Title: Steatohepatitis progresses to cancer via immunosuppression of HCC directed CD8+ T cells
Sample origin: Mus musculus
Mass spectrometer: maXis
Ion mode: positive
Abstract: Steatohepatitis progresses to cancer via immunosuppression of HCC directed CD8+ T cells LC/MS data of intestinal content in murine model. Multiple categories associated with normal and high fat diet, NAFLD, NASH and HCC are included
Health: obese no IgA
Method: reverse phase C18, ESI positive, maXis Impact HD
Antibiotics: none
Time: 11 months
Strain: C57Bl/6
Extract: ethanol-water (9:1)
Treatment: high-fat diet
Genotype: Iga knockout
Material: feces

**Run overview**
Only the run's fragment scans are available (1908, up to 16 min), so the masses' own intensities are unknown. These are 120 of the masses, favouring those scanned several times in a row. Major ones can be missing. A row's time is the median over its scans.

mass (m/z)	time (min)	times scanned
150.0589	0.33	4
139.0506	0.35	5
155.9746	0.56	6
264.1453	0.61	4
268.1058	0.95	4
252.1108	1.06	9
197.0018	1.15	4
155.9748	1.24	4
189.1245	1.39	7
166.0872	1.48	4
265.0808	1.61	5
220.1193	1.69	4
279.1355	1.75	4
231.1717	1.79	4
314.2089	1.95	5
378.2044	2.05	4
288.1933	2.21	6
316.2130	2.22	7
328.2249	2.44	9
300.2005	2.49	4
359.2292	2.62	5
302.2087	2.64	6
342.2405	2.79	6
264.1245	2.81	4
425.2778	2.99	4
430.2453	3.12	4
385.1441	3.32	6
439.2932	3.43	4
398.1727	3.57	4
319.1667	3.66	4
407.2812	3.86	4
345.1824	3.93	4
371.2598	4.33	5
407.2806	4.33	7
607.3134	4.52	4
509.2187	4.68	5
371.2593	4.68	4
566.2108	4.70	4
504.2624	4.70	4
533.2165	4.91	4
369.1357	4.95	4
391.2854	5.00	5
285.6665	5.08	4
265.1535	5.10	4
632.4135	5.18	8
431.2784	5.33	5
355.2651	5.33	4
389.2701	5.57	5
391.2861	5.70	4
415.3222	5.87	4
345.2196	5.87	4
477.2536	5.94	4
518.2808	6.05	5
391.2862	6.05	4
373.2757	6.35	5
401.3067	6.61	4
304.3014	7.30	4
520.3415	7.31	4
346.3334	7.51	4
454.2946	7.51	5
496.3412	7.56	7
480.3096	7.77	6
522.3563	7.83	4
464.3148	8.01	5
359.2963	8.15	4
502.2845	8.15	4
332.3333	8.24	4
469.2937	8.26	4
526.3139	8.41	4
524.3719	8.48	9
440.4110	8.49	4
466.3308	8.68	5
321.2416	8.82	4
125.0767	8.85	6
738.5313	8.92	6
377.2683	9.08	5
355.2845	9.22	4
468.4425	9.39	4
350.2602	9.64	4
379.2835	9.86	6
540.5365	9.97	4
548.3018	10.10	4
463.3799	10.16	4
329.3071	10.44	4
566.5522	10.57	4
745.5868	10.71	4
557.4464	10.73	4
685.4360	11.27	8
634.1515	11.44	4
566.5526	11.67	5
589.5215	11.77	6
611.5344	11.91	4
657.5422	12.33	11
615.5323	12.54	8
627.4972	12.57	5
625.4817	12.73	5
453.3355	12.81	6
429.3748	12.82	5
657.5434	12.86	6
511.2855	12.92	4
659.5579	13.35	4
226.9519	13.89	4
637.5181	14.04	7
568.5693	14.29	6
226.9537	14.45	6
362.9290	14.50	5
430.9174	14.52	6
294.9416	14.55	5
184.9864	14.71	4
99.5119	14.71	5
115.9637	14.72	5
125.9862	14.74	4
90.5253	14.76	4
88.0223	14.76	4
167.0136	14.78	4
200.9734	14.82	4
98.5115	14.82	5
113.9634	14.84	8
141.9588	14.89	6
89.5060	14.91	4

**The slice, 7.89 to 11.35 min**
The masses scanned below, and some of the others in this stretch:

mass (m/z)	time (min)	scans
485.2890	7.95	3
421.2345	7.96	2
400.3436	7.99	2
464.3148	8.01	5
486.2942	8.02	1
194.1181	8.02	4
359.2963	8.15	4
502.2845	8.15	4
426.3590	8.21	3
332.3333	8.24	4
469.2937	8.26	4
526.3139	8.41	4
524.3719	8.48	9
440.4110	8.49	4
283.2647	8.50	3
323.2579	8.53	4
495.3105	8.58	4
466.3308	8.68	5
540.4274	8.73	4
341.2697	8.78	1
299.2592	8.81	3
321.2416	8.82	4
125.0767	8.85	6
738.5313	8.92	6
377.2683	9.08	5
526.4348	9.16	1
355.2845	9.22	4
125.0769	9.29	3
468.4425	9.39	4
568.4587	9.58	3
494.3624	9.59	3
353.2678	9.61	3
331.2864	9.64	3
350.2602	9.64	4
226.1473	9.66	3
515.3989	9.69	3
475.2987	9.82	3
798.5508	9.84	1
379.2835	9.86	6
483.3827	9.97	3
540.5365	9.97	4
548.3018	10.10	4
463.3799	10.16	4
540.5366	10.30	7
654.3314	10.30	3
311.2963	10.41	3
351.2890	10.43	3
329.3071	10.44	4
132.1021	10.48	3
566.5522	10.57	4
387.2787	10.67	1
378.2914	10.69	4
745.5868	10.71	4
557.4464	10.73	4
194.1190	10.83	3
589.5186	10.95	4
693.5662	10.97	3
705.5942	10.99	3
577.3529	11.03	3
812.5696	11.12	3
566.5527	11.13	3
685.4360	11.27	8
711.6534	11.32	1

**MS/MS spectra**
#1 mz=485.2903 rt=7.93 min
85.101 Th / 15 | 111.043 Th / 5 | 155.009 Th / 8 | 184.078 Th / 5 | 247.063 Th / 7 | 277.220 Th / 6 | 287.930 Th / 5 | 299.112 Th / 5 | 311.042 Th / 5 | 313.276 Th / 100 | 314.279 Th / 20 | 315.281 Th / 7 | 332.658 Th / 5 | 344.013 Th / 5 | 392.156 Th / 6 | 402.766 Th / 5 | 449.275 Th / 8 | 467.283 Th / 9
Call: Likely the lipid LPG 16:0 (C22H45O9P, [M+H]+). (p = 0.75).
Fragment ions:
- 313.276 C19H37O3+
- 155.009 C3H8O5P+
- 111.043 C6H7O2+
- 85.101 C6H13+

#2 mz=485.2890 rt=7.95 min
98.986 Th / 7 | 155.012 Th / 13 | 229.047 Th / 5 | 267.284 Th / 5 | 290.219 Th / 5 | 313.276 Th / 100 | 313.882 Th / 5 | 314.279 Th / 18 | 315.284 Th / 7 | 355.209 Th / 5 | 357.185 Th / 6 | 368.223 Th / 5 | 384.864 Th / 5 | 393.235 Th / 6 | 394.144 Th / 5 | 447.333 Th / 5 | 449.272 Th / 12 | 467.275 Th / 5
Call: Likely the lipid LPG 16:0 (C22H45O9P, [M+H]+). (p = 0.75).
Fragment ions:
- 467.275 C22H44O8P+ (H2O lost)
- 355.209 C19H31O6+
- 313.276 C19H37O3+

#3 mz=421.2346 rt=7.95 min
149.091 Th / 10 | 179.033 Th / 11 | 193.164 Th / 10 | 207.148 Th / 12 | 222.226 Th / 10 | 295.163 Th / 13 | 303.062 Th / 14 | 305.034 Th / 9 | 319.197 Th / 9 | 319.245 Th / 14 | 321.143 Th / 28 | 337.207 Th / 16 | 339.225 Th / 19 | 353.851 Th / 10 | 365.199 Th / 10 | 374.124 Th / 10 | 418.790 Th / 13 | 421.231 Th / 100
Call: Best ion formula, uncertain: C18H39NaO7P+. This scan alone may not settle the call.

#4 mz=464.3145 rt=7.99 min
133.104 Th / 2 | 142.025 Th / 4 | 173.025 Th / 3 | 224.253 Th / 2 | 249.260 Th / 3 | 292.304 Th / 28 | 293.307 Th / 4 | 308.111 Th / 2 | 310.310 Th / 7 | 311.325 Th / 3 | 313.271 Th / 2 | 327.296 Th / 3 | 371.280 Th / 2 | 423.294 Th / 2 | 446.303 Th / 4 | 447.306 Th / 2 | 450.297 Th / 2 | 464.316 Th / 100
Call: The ion is C23H47NO6P+.

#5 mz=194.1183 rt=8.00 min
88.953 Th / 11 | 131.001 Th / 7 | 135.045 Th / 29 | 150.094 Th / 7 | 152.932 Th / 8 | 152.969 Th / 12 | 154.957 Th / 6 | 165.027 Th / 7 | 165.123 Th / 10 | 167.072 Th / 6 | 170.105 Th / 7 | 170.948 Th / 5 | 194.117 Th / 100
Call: Best ion formula, uncertain: C11H16NO2+. This scan alone may not settle the call.

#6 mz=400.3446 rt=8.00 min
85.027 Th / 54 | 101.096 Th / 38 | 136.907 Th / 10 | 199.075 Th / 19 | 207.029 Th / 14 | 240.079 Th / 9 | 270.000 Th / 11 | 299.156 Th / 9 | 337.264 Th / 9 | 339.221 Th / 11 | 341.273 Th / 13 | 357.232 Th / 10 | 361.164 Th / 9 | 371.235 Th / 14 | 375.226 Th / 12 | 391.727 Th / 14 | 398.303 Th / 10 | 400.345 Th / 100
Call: The ion is C23H46NO4+. This scan alone may not settle the call.

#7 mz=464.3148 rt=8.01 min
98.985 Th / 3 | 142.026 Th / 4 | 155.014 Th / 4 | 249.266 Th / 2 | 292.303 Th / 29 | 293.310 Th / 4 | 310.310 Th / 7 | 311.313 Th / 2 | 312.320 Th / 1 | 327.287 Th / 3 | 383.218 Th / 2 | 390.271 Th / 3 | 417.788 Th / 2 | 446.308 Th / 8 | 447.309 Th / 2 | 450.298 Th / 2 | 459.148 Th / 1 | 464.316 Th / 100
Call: The ion is C23H47NO6P+.

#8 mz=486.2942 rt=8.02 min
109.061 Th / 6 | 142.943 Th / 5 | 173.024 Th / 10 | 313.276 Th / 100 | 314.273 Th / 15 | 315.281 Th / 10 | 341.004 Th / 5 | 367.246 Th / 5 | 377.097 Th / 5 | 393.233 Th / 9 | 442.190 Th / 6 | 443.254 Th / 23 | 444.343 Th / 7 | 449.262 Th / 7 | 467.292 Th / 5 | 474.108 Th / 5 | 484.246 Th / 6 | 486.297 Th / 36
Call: Tentatively the lipid LPE O-18:2 (C23H46NO6P, [M+Na]+). This scan alone may not settle the call. (p = 0.59).
Fragment ions:
- 486.297 C23H46NNaO6P+ precursor
- 443.254 C21H41NaO6P+ (C2H5N lost)
- 109.061 C5H10NaO+

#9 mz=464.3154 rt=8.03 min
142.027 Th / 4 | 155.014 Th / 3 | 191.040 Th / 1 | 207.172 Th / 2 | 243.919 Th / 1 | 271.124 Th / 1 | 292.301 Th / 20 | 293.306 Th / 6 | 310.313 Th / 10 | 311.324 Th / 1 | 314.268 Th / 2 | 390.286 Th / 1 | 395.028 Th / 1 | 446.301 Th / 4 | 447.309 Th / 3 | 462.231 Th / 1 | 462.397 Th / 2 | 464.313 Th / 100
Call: Appears at about the same time as scan 8, and together they fit one molecule, C23H46NO6P, as [M+Na]+ there and [M+H]+ here. The ion is then C23H47NO6P+.
Fragment ions:
- 464.313 C23H47NO6P+ precursor
- 446.301 C23H45NO5P+ (H2O lost)
- 314.268 C18H36NO3+
- 310.313 C20H40NO+
- 292.301 C20H38N+
- 207.172 C14H23O+

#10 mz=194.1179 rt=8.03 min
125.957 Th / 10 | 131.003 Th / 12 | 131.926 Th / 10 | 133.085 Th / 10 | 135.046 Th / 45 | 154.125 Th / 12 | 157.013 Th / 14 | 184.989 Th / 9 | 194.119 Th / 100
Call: Best ion formula, uncertain: C11H16NO2+.

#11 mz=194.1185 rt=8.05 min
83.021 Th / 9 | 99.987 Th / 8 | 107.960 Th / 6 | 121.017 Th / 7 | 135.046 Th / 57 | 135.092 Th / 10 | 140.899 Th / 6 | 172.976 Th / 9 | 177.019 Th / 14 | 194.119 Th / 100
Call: The ion is C11H16NO2+. This scan alone may not settle the call.

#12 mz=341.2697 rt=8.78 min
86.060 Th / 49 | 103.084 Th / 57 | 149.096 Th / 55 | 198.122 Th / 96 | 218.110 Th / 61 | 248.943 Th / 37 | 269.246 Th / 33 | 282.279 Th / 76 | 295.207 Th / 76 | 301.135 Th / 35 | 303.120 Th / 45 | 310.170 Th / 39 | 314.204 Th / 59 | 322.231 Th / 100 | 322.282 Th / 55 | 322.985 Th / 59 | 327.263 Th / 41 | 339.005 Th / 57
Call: Best ion formula, uncertain: C20H37O4+. This scan alone may not settle the call. Much of the strong signal is not assigned to this ion.

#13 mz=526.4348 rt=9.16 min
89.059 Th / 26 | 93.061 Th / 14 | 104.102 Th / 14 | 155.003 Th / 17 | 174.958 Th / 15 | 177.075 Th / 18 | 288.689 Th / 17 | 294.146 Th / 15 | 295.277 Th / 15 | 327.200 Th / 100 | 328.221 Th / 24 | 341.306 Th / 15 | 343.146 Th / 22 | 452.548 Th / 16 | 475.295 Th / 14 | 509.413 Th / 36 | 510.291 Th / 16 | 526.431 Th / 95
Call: Best ion formula, uncertain: C27H60NO8+. This spectrum alone may not be enough to confirm it. Much of the strong signal is not assigned to this ion.

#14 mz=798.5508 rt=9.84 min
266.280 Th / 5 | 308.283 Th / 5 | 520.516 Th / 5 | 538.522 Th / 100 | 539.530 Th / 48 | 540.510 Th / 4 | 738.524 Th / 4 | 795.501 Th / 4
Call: Likely the lipid PI-Cer 34:0;O3 (C40H80NO12P, [M+H]+). (p = 0.75).
Fragment ions:
- 738.524 C38H77NO10P+ (C2H4O2 lost)
- 540.510 C37H66NO+
- 538.522 C34H68NO3+

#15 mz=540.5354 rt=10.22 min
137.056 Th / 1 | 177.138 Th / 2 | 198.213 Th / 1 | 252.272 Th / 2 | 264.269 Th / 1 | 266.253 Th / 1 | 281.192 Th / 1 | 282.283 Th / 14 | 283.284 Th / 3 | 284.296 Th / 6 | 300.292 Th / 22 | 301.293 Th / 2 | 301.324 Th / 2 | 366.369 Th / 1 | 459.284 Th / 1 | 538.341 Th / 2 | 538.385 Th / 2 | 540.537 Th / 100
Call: The ion is C34H70NO3+. (p = 0.93).
Fragment ions:
- 540.537 C34H70NO3+ precursor
- 366.369 C24H48NO+
- 300.292 C18H38NO2+
- 284.296 C18H38NO+
- 264.269 C18H34N+

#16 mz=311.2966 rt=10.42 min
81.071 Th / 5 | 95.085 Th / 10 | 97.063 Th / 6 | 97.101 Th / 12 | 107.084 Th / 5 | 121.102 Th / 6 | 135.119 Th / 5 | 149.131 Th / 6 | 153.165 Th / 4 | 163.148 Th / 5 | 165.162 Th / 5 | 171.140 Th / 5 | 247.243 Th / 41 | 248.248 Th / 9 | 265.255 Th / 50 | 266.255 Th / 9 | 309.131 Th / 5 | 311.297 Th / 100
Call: Likely formula C20H38O2 ([M+H]+, ion C20H39O2+). (p = 0.93).
Fragment ions:
- 311.297 C20H39O2+ precursor
- 265.255 C18H33O+ (C2H6O lost)
- 247.243 C18H31+
- 165.162 C12H21+
- 163.148 C12H19+
- 153.165 C11H21+
- 149.131 C11H17+
- 121.102 C9H13+
- 107.084 C8H11+
- 97.101 C7H13+
- 97.063 C6H9O+
- 95.085 C7H11+
- 81.071 C6H9+

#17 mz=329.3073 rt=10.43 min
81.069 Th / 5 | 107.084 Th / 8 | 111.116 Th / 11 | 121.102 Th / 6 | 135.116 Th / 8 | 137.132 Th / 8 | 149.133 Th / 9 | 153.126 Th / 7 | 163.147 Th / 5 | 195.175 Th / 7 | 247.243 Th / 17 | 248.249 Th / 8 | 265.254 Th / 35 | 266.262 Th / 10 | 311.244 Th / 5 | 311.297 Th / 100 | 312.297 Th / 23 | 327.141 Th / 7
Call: Likely formula C20H40O3 ([M+H]+, ion C20H41O3+). (p = 0.97).
Possible structures for C20H40O3 [M+H]+ (probability):
- ethyl 12-hydroxyoctadecanoate, CCCCCCC(O)CCCCCCCCCCC(=O)OCC 9%
- ethyl 10-hydroxyoctadecanoate, CCCCCCCCC(O)CCCCCCCCC(=O)OCC 7%
- ethyl 9-hydroxyoctadecanoate, CCCCCCCCCC(O)CCCCCCCC(=O)OCC 6%
- other 78%
Fragment ions:
- 311.297 C20H39O2+ (H2O lost)
- 265.254 C18H33O+
- 247.243 C18H31+
- 163.147 C12H19+
- 153.126 C10H17O+
- 149.133 C11H17+
- 137.132 C10H17+
- 135.116 C10H15+
- 121.102 C9H13+
- 111.116 C8H15+
- 81.069 C6H9+

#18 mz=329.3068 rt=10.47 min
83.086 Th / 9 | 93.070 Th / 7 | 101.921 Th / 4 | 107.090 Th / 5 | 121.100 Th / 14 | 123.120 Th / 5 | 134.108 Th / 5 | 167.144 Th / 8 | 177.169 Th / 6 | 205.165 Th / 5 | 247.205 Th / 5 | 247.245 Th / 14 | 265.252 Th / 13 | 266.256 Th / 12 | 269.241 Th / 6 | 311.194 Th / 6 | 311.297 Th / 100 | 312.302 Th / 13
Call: Likely formula C20H40O3 ([M+H]+, ion C20H41O3+). (p = 0.94). Class: Fatty Acyls.
Possible structures for C20H40O3 [M+H]+ (probability):
- ethyl 12-hydroxyoctadecanoate, CCCCCCC(O)CCCCCCCCCCC(=O)OCC 9%
- ethyl 10-hydroxyoctadecanoate, CCCCCCCCC(O)CCCCCCCCC(=O)OCC 7%
- ethyl 9-hydroxyoctadecanoate, CCCCCCCCCC(O)CCCCCCCC(=O)OCC 6%
- other 78%
Fragment ions:
- 311.297 C20H39O2+ (H2O lost)
- 265.252 C18H33O+
- 167.144 C11H19O+
- 121.100 C9H13+
- 93.070 C7H9+
- 83.086 C6H11+

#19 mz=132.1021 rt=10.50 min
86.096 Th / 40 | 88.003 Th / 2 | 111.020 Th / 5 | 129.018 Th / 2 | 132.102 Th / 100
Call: Likely formula C6H13NO2 ([M+H]+, ion C6H14NO2+). (p = 0.95).
Fragment ions:
- 132.102 C6H14NO2+ precursor
- 86.096 C5H12N+ (CH2O2 lost)

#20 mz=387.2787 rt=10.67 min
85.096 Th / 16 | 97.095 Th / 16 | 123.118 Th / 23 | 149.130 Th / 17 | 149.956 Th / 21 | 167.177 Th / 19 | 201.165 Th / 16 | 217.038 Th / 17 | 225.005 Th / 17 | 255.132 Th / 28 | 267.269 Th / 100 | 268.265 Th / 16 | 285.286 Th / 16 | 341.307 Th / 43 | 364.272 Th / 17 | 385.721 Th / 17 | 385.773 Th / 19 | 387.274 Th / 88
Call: Small ions: 123.118 C9H15+.

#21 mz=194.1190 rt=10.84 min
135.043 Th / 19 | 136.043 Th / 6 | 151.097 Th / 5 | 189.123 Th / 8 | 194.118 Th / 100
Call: The ion is C11H16NO2+. (p = 0.96).
Fragment ions:
- 194.118 C11H16NO2+ precursor
- 135.043 C8H7O2+ (C3H9N lost)

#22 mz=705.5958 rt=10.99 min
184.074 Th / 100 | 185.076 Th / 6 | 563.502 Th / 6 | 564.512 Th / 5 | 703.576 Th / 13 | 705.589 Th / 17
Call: Likely formula C39H81N2O6P ([M+H]+, ion C39H82N2O6P+). (p = 0.92). Class: Sphingolipids.
Fragment ions:
- 705.589 C39H82N2O6P+ precursor
- 564.512 C32H71NO4P+

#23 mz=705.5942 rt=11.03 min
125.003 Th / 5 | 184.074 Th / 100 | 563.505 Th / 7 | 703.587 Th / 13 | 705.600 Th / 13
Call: SM 34:0;O2, C39H81N2O6P, [M+H]+; sphingomyelin by its class-specific fragments.

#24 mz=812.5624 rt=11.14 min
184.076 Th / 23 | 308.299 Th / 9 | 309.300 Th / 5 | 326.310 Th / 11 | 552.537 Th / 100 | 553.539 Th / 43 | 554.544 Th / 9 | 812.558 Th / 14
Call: Likely formula C41H82NO12P ([M+H]+, ion C41H83NO12P+). (p = 0.81).
Fragment ions:
- 812.558 C41H83NO12P+ precursor
- 552.537 C35H70NO3+
- 184.076 C12H10NO+

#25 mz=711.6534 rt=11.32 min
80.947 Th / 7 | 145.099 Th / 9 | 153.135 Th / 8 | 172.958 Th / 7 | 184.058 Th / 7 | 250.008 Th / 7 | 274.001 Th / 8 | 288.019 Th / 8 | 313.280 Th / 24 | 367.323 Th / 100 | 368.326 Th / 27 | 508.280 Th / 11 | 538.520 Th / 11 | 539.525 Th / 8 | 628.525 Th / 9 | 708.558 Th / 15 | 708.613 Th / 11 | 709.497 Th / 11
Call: Best ion formula, uncertain: C42H88NaO6+. This scan alone may not settle the call.

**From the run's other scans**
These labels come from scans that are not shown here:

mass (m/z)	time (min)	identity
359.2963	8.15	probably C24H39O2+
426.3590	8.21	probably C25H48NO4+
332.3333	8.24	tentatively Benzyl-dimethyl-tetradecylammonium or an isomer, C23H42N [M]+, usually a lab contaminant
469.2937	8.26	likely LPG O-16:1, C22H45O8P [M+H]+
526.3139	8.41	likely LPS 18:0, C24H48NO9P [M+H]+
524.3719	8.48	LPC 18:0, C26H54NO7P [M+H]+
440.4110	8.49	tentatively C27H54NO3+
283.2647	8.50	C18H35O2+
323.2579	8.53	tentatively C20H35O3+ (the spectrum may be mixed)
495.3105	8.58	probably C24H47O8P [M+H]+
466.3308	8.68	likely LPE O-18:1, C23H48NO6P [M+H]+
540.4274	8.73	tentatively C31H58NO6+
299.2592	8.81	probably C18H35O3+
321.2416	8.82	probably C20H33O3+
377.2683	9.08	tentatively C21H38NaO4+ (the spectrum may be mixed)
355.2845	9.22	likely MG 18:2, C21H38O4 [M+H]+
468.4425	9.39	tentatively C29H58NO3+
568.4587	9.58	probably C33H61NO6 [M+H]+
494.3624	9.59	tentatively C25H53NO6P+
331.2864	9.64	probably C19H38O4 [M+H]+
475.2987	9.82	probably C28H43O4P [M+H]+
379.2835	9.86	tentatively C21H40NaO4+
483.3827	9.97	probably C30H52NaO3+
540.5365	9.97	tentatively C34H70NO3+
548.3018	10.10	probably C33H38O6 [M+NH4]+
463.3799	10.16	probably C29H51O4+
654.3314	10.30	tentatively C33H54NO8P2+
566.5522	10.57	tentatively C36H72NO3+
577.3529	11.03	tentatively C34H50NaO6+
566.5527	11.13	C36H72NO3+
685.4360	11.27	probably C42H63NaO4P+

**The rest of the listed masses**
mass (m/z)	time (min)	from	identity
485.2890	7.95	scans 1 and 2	likely LPG 16:0, C22H45O9P [M+H]+
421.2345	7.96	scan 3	tentatively C18H39NaO7P+
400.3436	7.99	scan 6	probably C23H46NO4+
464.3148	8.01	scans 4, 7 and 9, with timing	probably [M+H]+ of the molecule that gives 486.2942 (tentatively LPE O-18:2)
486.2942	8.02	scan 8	tentatively LPE O-18:2, C23H46NO6P [M+Na]+
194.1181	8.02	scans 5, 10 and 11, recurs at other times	tentatively C11H16NO2+ (perhaps background, or a peak's tail)
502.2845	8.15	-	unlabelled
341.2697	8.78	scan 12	tentatively C20H37O4+ (the spectrum may be mixed)
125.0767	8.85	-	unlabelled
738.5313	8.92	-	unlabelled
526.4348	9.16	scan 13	tentatively C27H60NO8+ (the spectrum may be mixed)
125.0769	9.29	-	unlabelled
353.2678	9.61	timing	probably [M+Na]+ of the molecule that gives 331.2864 (C19H38O4)
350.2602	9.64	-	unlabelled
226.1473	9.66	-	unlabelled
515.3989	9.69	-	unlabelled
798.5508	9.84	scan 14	likely PI-Cer 34:0;O3, C40H80NO12P [M+H]+
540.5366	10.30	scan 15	C34H70NO3+
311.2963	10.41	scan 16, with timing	probably [M+H-H2O]+ of the molecule that gives 329.3071 (C20H40O3)
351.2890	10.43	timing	probably [M+Na]+ of the molecule that gives 329.3071 (C20H40O3)
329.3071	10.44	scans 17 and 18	probably C20H40O3 [M+H]+
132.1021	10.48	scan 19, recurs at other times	probably C6H13NO2 [M+H]+ (perhaps background, or a peak's tail)
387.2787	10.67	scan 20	unlabelled
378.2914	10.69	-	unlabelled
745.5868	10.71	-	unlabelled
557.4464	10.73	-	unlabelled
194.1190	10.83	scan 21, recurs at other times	C11H16NO2+ (perhaps background, or a peak's tail)
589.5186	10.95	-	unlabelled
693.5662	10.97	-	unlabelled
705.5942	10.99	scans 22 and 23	SM 34:0;O2, C39H81N2O6P [M+H]+
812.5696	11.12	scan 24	probably C41H82NO12P [M+H]+
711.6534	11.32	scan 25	tentatively C42H88NaO6+

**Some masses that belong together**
- At 8.02 min, 2 masses probably come from one molecule, tentatively LPE O-18:2 (C23H46NO6P): 486.2942 [M+Na]+ and 464.3148 [M+H]+.
- At 9.64 min, 2 masses probably come from one molecule, C19H38O4: 331.2864 [M+H]+ and 353.2678 [M+Na]+.
- At 10.44 min, 3 masses probably come from one molecule, C20H40O3: 329.3071 [M+H]+, 351.2890 [M+Na]+ and 311.2963 [M+H-H2O]+.